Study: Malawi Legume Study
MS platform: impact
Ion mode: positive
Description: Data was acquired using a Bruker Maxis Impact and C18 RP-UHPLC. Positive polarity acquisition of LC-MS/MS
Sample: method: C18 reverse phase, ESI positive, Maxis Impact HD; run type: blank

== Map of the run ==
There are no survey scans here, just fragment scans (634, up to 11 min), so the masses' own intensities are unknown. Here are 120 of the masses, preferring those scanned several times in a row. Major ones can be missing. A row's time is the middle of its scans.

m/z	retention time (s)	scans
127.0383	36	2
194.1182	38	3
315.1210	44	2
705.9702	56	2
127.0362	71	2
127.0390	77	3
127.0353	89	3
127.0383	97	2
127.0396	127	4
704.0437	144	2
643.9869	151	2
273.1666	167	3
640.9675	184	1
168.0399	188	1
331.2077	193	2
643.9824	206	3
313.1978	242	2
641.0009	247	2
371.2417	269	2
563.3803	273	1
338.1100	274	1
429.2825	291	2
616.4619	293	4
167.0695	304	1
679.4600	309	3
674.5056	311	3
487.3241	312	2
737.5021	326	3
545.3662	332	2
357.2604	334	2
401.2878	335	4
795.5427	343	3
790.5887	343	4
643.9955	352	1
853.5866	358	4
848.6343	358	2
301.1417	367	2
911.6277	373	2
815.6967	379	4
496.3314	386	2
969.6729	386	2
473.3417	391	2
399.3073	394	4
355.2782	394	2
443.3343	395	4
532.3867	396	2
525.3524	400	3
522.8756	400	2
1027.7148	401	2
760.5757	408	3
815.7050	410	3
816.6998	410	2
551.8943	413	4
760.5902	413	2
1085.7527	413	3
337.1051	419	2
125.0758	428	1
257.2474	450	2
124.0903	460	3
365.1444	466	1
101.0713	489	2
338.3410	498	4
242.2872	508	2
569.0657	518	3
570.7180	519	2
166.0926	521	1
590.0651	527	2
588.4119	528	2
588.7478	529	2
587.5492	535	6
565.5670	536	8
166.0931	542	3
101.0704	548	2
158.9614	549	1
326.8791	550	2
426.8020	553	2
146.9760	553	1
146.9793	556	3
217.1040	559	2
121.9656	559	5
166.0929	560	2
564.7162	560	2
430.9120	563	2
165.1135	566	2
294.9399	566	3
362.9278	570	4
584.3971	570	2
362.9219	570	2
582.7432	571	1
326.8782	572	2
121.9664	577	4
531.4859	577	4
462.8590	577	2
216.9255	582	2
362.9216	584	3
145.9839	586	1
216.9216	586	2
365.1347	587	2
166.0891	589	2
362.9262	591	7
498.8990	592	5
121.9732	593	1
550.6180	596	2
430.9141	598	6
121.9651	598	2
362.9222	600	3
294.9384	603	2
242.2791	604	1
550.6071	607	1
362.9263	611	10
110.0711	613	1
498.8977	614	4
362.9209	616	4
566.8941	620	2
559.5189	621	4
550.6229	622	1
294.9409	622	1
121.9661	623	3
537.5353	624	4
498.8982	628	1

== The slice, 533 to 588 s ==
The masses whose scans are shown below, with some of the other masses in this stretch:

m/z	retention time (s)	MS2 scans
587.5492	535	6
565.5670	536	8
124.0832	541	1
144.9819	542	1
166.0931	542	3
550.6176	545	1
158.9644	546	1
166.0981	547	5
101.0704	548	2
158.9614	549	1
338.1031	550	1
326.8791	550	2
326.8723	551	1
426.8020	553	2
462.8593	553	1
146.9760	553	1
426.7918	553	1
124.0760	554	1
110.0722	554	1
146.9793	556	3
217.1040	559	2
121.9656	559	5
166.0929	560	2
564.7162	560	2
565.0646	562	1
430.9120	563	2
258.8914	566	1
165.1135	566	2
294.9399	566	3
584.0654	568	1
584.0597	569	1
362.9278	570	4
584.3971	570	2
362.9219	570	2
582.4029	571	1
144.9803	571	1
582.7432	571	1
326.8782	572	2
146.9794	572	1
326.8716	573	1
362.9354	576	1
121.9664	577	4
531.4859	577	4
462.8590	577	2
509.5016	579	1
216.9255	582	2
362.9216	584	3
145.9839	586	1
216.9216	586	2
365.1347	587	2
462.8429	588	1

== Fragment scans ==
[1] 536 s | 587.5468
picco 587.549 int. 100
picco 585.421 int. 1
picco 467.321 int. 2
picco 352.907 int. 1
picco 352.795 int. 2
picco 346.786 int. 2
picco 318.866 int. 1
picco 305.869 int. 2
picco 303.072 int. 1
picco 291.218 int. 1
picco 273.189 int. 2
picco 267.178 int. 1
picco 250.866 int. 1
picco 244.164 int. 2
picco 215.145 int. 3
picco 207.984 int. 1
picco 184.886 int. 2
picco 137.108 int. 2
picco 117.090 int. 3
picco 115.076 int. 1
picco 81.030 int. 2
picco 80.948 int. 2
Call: Tentative composition C36H72N2NaO2+. This ion alone may not settle the call.

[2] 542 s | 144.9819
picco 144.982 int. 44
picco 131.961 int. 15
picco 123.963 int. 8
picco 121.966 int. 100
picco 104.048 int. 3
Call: Likely inorganic or metal-containing ion.

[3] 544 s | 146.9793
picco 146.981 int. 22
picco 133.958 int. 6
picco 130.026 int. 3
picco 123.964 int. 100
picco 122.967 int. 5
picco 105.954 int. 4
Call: Likely inorganic or metal-containing ion.

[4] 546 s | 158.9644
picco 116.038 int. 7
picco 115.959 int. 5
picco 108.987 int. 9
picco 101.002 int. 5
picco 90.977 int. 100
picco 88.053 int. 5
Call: Likely salt cluster ion.

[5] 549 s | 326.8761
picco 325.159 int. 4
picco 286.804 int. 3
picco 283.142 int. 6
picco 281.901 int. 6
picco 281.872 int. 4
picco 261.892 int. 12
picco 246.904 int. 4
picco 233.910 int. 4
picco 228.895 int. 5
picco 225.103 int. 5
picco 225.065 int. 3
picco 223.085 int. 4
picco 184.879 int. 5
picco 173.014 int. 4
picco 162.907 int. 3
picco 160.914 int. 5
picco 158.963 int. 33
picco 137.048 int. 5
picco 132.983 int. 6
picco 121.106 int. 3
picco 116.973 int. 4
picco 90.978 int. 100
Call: Probably not a sample metabolite as such: salt cluster ion, C2H6O6Cl2Na4K+.

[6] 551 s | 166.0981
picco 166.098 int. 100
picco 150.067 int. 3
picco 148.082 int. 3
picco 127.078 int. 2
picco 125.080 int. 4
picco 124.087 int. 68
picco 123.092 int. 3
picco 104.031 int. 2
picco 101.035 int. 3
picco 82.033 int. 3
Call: Ion C8H12N3O+, likely [M+H]+ of C8H11N3O; structure open. Class: Organonitrogen compounds.
Fragment ions: m/z 124.087 C6H10N3+ (loss of C2H2O) | m/z 150.067 C7H8N3O+ (loss of CH4) | m/z 166.098 C8H12N3O+ precursor
Ranked candidates for C8H11N3O [M+H]+: N-(4,6-dimethylpyrimidin-2-yl)acetamide, CC(=O)Nc1nc(C)cc(C)n1, p=0.05 | N-(2,5-dimethylpyrimidin-4-yl)acetamide, CC(=O)Nc1nc(C)ncc1C (in silico), p=0.05 | not listed, p=0.90

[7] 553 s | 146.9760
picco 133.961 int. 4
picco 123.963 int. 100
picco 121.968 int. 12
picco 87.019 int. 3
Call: Likely inorganic or metal-containing ion.

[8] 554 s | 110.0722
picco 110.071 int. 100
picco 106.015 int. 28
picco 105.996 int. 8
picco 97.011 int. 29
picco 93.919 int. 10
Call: Ion formula C5H8N3+; adduct and structure open. This scan alone may not settle the call.

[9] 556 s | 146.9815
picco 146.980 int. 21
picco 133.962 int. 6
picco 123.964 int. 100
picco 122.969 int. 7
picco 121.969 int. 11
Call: Likely inorganic or metal-containing ion.

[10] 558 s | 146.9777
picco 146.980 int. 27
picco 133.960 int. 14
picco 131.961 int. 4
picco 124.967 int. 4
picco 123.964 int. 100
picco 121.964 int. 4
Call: Likely inorganic or metal-containing ion.

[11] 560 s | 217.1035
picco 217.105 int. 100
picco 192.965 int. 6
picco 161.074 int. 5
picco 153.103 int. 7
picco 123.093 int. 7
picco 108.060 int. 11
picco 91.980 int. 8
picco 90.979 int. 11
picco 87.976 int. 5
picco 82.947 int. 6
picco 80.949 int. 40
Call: Likely inorganic or metal-containing ion.

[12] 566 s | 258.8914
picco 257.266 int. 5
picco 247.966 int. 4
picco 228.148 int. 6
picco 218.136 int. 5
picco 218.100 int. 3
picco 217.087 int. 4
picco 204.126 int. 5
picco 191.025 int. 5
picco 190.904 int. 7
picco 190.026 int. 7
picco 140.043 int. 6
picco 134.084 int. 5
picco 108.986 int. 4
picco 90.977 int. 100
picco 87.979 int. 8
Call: Tentative composition C4HClKN4OS2+. This scan alone may not settle the call. Some main peaks are unassigned, so the spectrum may be mixed.

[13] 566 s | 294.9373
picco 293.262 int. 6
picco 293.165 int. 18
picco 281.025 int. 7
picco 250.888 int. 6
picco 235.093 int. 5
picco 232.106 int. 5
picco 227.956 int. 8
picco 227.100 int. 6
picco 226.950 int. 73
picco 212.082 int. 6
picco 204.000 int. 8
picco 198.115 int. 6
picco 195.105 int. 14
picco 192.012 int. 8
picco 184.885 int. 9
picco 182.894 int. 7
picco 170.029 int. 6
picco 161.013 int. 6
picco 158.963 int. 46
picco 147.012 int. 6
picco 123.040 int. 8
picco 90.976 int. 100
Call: Likely salt cluster ion.

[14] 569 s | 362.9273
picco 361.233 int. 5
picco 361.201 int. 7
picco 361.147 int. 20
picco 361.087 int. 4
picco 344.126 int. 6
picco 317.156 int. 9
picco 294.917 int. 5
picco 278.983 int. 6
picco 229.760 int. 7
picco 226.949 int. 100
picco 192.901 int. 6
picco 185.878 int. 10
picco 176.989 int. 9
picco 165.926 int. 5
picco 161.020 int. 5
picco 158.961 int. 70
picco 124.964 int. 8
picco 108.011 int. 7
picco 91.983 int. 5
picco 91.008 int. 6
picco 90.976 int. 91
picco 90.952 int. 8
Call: Likely salt cluster ion.

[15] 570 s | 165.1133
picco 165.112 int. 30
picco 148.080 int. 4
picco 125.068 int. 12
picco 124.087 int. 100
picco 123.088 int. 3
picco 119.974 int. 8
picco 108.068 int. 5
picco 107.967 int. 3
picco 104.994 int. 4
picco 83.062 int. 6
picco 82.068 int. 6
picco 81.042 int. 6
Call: Tentative composition C8H13N4+. This scan alone may not settle the call.
Fragment ions: m/z 124.087 C6H10N3+ (loss of C2H3N) | m/z 165.112 C8H13N4+ precursor

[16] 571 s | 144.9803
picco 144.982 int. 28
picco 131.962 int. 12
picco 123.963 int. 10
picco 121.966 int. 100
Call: Likely inorganic or metal-containing ion.

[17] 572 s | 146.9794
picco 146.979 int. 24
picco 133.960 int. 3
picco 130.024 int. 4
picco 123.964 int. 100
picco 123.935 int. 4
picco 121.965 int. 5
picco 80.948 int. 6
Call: Likely inorganic or metal-containing ion.

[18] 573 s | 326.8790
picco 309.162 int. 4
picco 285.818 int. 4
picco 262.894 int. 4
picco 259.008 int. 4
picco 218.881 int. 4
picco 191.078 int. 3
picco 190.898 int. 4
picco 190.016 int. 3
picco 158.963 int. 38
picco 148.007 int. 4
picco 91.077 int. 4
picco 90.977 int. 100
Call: Probably not a sample metabolite as such: salt cluster ion, C2H6O6Cl2Na4K+.

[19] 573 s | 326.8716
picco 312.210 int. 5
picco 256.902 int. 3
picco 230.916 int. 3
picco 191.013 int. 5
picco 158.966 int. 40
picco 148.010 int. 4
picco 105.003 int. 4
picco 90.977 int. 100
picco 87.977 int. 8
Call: Likely inorganic or metal-containing ion. This scan alone may not settle the call.

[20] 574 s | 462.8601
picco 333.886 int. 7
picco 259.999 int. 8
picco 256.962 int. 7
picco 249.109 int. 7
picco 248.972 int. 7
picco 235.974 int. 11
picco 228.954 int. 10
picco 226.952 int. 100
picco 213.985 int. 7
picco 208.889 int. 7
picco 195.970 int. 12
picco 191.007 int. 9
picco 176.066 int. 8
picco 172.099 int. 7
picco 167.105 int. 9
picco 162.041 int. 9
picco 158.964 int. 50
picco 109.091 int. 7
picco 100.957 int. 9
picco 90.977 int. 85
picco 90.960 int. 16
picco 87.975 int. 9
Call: Likely inorganic or metal-containing ion. This scan alone may not settle the call.

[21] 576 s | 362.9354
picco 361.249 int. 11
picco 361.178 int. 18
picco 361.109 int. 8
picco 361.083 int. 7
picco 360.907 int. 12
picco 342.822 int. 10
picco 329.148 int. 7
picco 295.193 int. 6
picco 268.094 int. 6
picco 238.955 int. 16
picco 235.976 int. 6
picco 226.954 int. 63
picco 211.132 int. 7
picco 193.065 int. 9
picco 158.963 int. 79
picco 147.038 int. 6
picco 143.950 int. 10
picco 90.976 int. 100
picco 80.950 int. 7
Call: Likely inorganic or metal-containing ion.

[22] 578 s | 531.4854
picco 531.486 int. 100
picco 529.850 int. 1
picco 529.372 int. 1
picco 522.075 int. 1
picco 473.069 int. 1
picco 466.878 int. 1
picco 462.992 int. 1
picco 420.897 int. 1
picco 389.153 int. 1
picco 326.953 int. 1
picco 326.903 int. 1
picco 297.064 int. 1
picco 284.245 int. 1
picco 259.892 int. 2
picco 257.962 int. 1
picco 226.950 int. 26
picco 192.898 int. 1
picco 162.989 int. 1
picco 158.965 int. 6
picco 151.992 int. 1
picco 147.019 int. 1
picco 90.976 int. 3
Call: Ion formula C32H64N2NaO2+; adduct and structure open. This ion alone may not settle the call.

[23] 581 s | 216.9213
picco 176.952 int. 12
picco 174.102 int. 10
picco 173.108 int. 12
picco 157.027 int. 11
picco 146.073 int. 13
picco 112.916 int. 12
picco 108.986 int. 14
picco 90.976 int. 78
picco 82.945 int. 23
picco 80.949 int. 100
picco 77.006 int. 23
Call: Tentative composition C5H4Cl3O3+. This scan alone may not settle the call.

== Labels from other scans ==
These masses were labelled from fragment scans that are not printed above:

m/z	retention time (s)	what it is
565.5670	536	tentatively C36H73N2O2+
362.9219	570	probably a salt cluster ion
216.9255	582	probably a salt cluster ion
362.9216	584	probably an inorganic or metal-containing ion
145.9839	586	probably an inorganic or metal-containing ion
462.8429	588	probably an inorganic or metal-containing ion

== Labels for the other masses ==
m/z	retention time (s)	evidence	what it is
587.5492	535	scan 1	tentatively C36H72N2NaO2+
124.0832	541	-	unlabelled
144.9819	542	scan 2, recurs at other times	probably an inorganic or metal-containing ion (perhaps background, or a peak's tail)
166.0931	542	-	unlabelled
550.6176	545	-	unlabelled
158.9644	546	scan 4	probably a salt cluster ion
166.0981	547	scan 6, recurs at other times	probably C8H11N3O [M+H]+ (perhaps background, or a peak's tail)
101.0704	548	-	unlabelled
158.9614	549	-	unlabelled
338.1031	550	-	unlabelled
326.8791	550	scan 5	probably a salt cluster ion
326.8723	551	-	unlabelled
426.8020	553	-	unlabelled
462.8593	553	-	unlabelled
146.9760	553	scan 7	probably an inorganic or metal-containing ion
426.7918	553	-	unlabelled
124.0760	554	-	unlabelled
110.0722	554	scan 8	probably C5H8N3+
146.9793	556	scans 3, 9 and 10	probably an inorganic or metal-containing ion
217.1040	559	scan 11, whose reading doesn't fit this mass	unlabelled
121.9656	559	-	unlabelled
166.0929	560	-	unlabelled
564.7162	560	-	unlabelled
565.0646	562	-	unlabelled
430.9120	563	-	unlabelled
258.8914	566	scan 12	tentatively C4HClKN4OS2+ (the spectrum may be mixed)
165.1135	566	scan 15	tentatively C8H13N4+
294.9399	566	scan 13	probably a salt cluster ion
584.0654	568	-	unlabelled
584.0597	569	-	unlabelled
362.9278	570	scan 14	probably a salt cluster ion
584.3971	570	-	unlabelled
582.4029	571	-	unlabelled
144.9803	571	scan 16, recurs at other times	probably an inorganic or metal-containing ion (perhaps background, or a peak's tail)
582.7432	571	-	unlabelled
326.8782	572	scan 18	probably a salt cluster ion
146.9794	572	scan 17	probably an inorganic or metal-containing ion
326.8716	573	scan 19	probably an inorganic or metal-containing ion
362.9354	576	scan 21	probably an inorganic or metal-containing ion
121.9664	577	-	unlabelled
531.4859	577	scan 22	probably C32H64N2NaO2+
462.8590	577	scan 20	probably an inorganic or metal-containing ion
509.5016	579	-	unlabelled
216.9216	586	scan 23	tentatively C5H4Cl3O3+
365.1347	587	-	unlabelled